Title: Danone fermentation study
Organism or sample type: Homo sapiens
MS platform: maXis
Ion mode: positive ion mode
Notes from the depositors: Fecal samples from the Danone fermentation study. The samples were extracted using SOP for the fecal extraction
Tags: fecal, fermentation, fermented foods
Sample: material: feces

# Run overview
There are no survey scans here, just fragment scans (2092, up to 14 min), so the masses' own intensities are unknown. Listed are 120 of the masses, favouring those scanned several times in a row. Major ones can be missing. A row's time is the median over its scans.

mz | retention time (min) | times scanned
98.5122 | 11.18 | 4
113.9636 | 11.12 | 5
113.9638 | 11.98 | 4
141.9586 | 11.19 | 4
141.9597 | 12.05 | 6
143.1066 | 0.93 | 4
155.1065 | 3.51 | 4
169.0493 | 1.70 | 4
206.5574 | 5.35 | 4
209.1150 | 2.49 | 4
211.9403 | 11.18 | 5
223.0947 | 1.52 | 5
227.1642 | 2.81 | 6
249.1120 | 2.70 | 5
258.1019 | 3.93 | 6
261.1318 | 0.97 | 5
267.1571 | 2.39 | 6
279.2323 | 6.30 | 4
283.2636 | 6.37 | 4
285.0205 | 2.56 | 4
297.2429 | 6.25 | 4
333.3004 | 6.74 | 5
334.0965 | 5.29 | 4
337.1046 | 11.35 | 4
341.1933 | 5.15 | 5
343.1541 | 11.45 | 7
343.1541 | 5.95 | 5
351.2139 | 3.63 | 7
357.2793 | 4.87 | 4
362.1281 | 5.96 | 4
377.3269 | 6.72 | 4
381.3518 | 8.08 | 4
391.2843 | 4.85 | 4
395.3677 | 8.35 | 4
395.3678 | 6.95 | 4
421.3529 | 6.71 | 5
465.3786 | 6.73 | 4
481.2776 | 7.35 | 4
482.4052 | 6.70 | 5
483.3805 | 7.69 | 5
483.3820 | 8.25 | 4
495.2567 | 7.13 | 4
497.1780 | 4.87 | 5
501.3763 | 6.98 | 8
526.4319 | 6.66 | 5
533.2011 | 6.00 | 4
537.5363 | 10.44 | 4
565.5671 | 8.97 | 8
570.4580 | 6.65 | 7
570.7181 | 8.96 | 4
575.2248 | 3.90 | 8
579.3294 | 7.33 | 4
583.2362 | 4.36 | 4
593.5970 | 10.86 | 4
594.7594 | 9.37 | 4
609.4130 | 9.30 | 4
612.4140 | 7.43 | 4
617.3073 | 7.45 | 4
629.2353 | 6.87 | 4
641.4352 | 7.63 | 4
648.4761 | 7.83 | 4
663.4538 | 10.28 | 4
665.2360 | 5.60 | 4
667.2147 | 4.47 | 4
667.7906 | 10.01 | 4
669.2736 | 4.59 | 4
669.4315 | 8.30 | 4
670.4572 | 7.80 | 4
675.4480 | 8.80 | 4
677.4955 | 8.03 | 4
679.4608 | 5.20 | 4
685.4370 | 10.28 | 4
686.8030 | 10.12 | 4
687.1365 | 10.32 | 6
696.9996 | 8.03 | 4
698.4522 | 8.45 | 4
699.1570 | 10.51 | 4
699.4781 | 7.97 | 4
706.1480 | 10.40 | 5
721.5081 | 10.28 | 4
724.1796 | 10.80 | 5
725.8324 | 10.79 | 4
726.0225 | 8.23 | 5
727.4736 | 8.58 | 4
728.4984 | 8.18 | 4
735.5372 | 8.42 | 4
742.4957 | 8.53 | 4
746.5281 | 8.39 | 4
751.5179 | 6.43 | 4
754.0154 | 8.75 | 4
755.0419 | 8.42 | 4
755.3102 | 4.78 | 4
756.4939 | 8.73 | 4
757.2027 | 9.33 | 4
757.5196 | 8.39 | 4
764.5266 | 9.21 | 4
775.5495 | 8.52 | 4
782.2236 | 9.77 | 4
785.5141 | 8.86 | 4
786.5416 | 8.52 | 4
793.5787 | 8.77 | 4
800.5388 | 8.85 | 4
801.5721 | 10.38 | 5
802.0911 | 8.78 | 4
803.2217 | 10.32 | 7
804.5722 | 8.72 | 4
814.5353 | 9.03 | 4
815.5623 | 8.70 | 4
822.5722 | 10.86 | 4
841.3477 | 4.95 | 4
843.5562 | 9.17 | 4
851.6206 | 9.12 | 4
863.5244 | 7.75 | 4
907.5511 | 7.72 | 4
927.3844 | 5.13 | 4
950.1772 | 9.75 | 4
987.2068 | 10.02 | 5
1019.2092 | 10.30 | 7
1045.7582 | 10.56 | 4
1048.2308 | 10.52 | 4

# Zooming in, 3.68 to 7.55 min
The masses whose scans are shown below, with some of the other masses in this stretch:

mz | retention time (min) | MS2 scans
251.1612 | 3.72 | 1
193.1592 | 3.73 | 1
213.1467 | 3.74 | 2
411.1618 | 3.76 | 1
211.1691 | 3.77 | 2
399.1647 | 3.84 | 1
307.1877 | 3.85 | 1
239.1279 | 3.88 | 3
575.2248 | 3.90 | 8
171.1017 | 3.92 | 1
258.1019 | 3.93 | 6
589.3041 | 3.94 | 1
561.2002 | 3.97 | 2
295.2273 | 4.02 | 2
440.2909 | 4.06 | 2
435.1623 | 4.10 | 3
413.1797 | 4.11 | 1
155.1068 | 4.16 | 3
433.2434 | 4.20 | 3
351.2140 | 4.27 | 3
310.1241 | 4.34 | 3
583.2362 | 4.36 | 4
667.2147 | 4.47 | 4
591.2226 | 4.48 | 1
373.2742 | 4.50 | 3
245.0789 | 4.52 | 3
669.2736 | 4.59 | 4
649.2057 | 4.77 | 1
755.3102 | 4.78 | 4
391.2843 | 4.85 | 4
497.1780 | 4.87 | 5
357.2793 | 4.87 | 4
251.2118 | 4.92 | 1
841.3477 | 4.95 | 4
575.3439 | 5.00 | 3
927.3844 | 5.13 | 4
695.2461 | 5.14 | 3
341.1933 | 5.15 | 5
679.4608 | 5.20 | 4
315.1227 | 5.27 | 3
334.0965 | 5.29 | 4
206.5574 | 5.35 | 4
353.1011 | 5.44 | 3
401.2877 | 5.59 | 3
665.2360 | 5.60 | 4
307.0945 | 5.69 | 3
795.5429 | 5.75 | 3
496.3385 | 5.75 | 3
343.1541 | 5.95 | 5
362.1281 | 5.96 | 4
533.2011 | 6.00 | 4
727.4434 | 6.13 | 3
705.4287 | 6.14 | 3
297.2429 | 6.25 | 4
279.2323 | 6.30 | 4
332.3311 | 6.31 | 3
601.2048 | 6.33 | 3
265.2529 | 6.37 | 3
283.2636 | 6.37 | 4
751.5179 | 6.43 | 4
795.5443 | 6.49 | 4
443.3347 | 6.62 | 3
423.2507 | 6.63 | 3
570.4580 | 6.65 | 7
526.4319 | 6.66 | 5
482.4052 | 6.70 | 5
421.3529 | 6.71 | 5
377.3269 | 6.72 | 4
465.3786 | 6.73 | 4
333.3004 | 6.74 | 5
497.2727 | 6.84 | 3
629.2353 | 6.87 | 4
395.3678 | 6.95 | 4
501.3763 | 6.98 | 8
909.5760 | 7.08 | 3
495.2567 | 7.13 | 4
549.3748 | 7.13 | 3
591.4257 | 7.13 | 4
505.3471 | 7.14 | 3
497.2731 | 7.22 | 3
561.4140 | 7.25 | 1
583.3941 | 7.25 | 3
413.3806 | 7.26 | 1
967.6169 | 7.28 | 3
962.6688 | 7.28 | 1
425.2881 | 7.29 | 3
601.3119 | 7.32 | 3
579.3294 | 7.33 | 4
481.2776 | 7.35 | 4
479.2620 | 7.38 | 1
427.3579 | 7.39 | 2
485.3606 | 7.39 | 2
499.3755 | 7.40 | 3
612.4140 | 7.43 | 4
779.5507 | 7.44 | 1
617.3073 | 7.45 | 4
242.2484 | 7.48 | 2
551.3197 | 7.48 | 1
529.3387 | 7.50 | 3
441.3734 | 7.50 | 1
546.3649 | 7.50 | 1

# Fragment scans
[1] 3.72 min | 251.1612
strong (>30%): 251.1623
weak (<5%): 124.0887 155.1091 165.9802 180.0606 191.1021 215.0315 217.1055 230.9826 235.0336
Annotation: Tentative composition C13H24NaO3+. This scan alone may not settle the call.

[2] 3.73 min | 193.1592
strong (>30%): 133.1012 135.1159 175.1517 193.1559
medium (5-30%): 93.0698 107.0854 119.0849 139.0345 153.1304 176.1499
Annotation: Likely formula C13H20O ([M+H]+, ion C13H21O+). This scan alone may not settle the call.
Chance of each structure for C13H20O [M+H]+: 0.08 1-(3-methyl-6-prop-1-en-2-ylcyclohex-2-en-1-yl)propan-2-one, C=C(C)C1CCC(C)=CC1CC(C)=O | 0.07 CC(=O)CCC1=C(C)C=CCC1(C)C | 0.85 something else
Assigned peaks: 93.0698 C7H9+ | 107.0854 C8H11+ loss of C5H10O | 119.0849 C9H11+ loss of C4H10O | 133.1012 C10H13+ loss of C3H8O | 135.1159 C10H15+ loss of C3H6O

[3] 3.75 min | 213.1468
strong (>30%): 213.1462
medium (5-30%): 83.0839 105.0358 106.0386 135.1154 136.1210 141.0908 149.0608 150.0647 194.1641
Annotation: No confident match or formula.

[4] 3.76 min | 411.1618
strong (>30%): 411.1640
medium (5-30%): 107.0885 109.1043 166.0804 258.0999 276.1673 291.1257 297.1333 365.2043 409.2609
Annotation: Tentative composition C18H28NaO9+. This scan alone may not settle the call.

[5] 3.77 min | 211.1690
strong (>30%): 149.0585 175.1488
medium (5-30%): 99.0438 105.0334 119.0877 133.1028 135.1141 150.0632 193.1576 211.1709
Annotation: The ion is C13H23O2+. This scan alone may not settle the call. Some main peaks are unassigned, so the spectrum may be mixed.

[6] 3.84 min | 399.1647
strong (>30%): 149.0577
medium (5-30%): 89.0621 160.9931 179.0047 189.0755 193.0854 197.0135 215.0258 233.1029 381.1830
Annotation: The ion is C19H27O9+. This scan alone may not settle the call. Some main peaks are unassigned, so the spectrum may be mixed.

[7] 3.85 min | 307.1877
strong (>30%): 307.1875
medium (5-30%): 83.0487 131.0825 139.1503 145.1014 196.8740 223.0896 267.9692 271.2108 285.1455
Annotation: Tentative composition C16H28NaO4+.

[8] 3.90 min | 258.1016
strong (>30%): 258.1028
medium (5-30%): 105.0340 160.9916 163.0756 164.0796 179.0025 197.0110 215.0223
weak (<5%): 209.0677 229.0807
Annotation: Reads as calcium adduct ion (CaC10H20NO4+).

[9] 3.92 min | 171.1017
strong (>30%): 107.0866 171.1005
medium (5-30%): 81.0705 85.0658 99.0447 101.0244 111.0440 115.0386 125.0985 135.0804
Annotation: The ion is C9H15O3+. This scan alone may not settle the call.

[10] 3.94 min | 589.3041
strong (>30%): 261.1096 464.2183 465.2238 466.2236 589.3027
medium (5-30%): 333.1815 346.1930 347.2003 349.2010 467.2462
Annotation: Tentative composition C33H41N4O6+. Likely class: Tetrapyrroles and derivatives. This scan alone may not settle the call.
Assigned peaks: 261.1096 C13H15N3O3+• | 333.1815 C18H25N2O4+ | 346.1930 C24H26O2+• | 347.2003 C24H27O2+ | 464.2183 C26H30N3O5+ | 465.2238 C28H33O6+ | 466.2236 C27H32NO6+ | 467.2462 C29H31N4O2+ | 589.3027 C33H41N4O6+ precursor

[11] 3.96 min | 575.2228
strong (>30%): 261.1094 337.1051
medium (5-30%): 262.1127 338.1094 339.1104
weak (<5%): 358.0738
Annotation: Tentative composition C31H36NaO9+.
Assigned peaks: 261.1094 C13H18NaO4+

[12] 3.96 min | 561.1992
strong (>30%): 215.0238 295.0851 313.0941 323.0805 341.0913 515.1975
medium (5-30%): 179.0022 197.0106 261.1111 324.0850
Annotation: Tentative composition C29H29F4N2O5+. This scan alone may not settle the call.
Assigned peaks: 179.0022 C5H3F2NO4+• | 261.1111 C15H17O4+ | 295.0851 C20H11N2O+ | 515.1975 C28H27F4N2O3+ loss of CH2O2

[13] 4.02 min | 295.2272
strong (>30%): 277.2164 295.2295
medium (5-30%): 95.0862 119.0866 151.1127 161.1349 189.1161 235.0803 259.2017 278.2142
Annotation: The ion is C18H31O3+.

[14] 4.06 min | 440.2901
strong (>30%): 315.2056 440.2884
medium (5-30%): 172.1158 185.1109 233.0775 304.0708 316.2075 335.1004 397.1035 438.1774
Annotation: Tentative composition C26H38N3O3+.
Assigned peaks: 315.2056 C19H27N2O2+ | 440.2884 C26H38N3O3+ precursor

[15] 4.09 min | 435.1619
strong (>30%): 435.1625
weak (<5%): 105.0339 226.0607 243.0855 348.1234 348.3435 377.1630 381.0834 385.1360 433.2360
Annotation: Tentative composition C20H28NaO9+. This scan alone may not settle the call.

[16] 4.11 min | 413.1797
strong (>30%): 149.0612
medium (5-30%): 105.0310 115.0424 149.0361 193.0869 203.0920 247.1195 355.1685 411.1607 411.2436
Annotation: Tentative composition C21H25N4O5+. This scan alone may not settle the call. Some main peaks are unassigned, so the spectrum may be mixed.

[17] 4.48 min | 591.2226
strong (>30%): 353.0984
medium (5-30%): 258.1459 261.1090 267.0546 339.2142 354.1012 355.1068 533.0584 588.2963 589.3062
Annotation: Unassigned.

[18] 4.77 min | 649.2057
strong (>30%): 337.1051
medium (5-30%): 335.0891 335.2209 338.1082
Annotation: Tentative formulas, best first: C38H33O10+, score 0.30.

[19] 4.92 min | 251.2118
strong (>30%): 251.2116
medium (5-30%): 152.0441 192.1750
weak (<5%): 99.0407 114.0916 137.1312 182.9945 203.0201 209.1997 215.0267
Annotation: Low-mass fragments fit 114.0916 C6H12NO+.

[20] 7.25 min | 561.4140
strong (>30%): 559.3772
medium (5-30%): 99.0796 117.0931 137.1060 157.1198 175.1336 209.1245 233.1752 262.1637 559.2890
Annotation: Tentative composition C34H57O6+. Some main peaks are unassigned, so the spectrum may be mixed.

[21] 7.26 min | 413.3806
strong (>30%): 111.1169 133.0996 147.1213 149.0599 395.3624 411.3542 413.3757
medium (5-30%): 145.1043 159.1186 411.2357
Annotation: Low-mass fragments fit 111.1169 C8H15+.

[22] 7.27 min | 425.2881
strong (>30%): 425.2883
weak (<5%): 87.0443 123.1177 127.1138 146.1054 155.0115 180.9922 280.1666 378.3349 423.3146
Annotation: Tentative composition C22H42NaO6+. This scan alone may not settle the call.

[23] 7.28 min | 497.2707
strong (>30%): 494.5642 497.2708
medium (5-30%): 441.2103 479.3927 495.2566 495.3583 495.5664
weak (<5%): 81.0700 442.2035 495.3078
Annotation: Tentative composition C28H42NaO4S+. This scan alone may not settle the call.

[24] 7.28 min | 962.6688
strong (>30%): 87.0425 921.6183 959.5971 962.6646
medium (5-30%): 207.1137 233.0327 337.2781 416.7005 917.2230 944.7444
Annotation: Tentative composition C51H97NO13P+.

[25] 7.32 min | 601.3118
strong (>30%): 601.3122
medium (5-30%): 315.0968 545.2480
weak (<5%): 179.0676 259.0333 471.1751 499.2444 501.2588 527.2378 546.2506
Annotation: Likely formula C28H51O10P ([M+Na]+, ion C28H51NaO10P+).
Assigned peaks: 179.0676 C8H12NaO3+ | 259.0333 C8H13NaO6P+ | 315.0968 C12H21NaO6P+ | 471.1751 C20H33NaO9P+ | 527.2378 C24H41NaO9P+ loss of C4H10O | 545.2480 C24H43NaO10P+ loss of C4H8 | 601.3122 C28H51NaO10P+ precursor

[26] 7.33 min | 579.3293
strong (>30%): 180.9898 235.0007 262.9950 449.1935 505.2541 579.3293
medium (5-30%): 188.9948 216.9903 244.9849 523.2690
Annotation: Comes out with scan 25, and together they fit one molecule, C28H51O10P, as [M+Na]+ there and [M+H]+ here. That would make the ion C28H52O10P+.
Assigned peaks: 180.9898 C4H6O6P+ | 188.9948 C6H6O5P+ | 216.9903 C7H6O6P+ | 235.0007 C7H8O7P+ | 244.9849 C8H6O7P+ | 262.9950 C8H8O8P+ | 449.1935 C20H34O9P+ | 505.2541 C24H42O9P+ loss of C4H10O | 523.2690 C24H44O10P+ loss of C4H8 | 579.3293 C28H52O10P+ precursor

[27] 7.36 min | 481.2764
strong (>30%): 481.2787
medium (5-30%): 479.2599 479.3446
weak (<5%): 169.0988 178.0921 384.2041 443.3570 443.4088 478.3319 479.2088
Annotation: The ion is C24H42NaO8+. Another ion of the same compound would help confirm this.

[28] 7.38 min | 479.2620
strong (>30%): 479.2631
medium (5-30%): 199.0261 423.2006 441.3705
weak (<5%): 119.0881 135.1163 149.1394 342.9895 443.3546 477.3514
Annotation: Tentative composition C24H40NaO8+. This scan alone may not settle the call.

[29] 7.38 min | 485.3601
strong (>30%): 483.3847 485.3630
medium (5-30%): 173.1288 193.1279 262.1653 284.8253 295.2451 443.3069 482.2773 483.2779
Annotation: Tentative composition C31H49O4+. This scan alone may not settle the call.

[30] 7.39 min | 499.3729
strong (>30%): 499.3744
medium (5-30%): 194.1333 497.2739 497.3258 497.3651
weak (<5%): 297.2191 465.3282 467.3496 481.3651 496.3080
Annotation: Tentative composition C30H52NaO4+. This scan alone may not settle the call.

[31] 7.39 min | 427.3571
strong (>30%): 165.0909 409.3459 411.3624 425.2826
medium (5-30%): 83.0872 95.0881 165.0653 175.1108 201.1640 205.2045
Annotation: Tentative composition C29H47O2+.

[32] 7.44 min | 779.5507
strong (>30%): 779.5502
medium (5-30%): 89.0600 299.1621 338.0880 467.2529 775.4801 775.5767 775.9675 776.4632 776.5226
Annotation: Low-mass fragments fit 89.0600 C4H9O2+. Commonly read as 89.0600 (polyethylene glycol unit), though other structures fit.

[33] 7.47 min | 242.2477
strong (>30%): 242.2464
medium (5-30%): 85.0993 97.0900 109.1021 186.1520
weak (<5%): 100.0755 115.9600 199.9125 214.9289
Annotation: The ion is C15H32NO+. This scan alone may not settle the call.

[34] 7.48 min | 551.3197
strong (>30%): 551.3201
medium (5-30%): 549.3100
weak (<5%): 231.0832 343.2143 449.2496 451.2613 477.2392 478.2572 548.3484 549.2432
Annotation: Tentative composition C28H48NaO9+. Another ion of the same compound would help confirm this.

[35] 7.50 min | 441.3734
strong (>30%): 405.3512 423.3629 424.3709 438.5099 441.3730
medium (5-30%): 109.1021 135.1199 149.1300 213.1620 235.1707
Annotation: The ion is C30H49O2+.

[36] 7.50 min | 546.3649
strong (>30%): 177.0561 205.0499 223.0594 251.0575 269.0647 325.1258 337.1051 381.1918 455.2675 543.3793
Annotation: Tentative composition C28H52NO9+. Another ion of the same compound would help confirm this.

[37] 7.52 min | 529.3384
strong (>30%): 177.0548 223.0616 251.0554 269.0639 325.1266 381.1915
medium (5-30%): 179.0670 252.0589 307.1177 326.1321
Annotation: Tentative composition C28H49O9+. This scan alone may not settle the call.

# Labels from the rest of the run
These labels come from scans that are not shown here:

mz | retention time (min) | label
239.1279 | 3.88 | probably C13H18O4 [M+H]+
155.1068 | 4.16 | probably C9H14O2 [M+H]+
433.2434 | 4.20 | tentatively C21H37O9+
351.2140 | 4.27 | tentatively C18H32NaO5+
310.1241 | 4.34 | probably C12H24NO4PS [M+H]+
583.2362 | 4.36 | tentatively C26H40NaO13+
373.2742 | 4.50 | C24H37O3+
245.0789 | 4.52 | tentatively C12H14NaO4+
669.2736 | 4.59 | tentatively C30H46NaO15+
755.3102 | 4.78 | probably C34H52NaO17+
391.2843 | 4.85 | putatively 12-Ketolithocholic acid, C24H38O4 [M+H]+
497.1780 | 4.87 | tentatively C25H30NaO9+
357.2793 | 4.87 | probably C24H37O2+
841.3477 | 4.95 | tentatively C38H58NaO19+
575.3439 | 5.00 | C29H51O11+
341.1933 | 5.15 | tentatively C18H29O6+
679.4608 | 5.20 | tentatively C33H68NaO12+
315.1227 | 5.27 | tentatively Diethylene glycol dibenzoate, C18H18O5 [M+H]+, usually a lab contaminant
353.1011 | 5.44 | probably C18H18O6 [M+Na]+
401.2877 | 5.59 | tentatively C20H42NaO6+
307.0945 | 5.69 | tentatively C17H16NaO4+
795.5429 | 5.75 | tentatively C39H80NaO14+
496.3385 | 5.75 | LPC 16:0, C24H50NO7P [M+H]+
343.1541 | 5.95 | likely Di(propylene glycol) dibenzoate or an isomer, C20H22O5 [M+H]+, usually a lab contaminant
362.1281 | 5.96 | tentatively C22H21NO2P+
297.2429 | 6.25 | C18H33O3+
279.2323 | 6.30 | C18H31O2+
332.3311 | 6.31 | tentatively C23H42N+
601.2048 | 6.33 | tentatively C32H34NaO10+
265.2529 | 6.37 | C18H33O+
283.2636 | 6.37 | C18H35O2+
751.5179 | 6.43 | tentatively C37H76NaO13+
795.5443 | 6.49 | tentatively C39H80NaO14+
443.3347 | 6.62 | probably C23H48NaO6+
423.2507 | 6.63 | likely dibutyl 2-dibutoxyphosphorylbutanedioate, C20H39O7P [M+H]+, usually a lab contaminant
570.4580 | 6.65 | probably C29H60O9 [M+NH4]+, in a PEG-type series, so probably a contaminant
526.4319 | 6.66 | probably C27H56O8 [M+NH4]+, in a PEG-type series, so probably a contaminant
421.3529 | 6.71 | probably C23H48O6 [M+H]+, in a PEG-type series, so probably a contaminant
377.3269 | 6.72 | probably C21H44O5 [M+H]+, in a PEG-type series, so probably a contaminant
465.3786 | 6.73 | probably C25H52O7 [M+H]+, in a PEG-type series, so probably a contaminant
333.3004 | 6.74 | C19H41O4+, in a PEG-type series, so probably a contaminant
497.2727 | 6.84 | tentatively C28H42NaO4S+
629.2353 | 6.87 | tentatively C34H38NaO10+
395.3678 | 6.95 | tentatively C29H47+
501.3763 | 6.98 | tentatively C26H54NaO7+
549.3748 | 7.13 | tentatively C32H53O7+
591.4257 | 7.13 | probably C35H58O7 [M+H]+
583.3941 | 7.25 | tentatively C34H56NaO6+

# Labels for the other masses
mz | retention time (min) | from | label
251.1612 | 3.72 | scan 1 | tentatively C13H24NaO3+
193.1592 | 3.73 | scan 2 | probably C13H20O [M+H]+
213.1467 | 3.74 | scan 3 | unassigned
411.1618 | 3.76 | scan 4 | tentatively C18H28NaO9+
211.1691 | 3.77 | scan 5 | probably C13H23O2+ (the spectrum may be mixed)
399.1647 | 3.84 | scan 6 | probably C19H27O9+ (the spectrum may be mixed)
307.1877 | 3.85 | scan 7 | tentatively C16H28NaO4+
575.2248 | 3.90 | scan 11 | tentatively C31H36NaO9+
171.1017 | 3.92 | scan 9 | probably C9H15O3+
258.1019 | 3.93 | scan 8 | probably a calcium adduct ion
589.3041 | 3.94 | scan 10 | tentatively C33H41N4O6+
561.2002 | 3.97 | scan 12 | tentatively C29H29F4N2O5+
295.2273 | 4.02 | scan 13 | probably C18H31O3+
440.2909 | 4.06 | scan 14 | tentatively C26H38N3O3+
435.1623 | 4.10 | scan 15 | tentatively C20H28NaO9+
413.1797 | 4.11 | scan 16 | tentatively C21H25N4O5+ (the spectrum may be mixed)
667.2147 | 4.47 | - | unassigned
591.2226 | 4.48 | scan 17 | unassigned
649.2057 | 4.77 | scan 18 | unassigned
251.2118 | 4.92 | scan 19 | unassigned
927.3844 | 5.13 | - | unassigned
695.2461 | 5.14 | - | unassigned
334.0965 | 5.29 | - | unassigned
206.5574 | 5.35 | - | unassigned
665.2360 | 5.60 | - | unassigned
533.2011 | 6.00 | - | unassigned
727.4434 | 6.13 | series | likely an ethoxylated polymer, one of a series 44.026 Da apart in neutral mass
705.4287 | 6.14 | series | likely an ethoxylated polymer, one of a series 44.026 Da apart in neutral mass
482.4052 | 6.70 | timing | probably [M+NH4]+ of the molecule that gives 465.3786 (C25H52O7), in a PEG-type series, so probably a contaminant
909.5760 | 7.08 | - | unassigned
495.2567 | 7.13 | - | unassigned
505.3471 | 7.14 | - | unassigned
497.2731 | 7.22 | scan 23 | tentatively C28H42NaO4S+
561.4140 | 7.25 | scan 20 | tentatively C34H57O6+ (the spectrum may be mixed)
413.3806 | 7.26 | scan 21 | unassigned
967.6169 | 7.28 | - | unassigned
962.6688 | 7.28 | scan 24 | tentatively C51H97NO13P+
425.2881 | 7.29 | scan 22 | tentatively C22H42NaO6+
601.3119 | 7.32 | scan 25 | probably C28H51O10P [M+Na]+
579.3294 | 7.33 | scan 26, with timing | probably [M+H]+ of the molecule that gives 601.3119 (C28H51O10P)
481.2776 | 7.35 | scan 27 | probably C24H42NaO8+
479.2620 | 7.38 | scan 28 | tentatively C24H40NaO8+
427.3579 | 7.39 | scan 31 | tentatively C29H47O2+
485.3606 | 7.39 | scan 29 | tentatively C31H49O4+
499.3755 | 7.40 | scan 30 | tentatively C30H52NaO4+
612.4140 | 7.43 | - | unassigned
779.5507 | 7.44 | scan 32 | unassigned
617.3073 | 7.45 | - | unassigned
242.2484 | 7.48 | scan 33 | probably C15H32NO+
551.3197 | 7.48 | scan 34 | tentatively C28H48NaO9+
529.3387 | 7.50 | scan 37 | tentatively C28H49O9+
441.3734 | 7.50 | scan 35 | probably C30H49O2+
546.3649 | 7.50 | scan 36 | tentatively C28H52NO9+

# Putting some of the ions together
- At 6.73 min, 2 masses probably come from one molecule, C25H52O7, in a PEG-type series, so probably a contaminant: 465.3786 [M+H]+ and 482.4052 [M+NH4]+.
- At 7.32 min, 2 masses probably come from one molecule, C28H51O10P: 601.3119 [M+Na]+ and 579.3294 [M+H]+.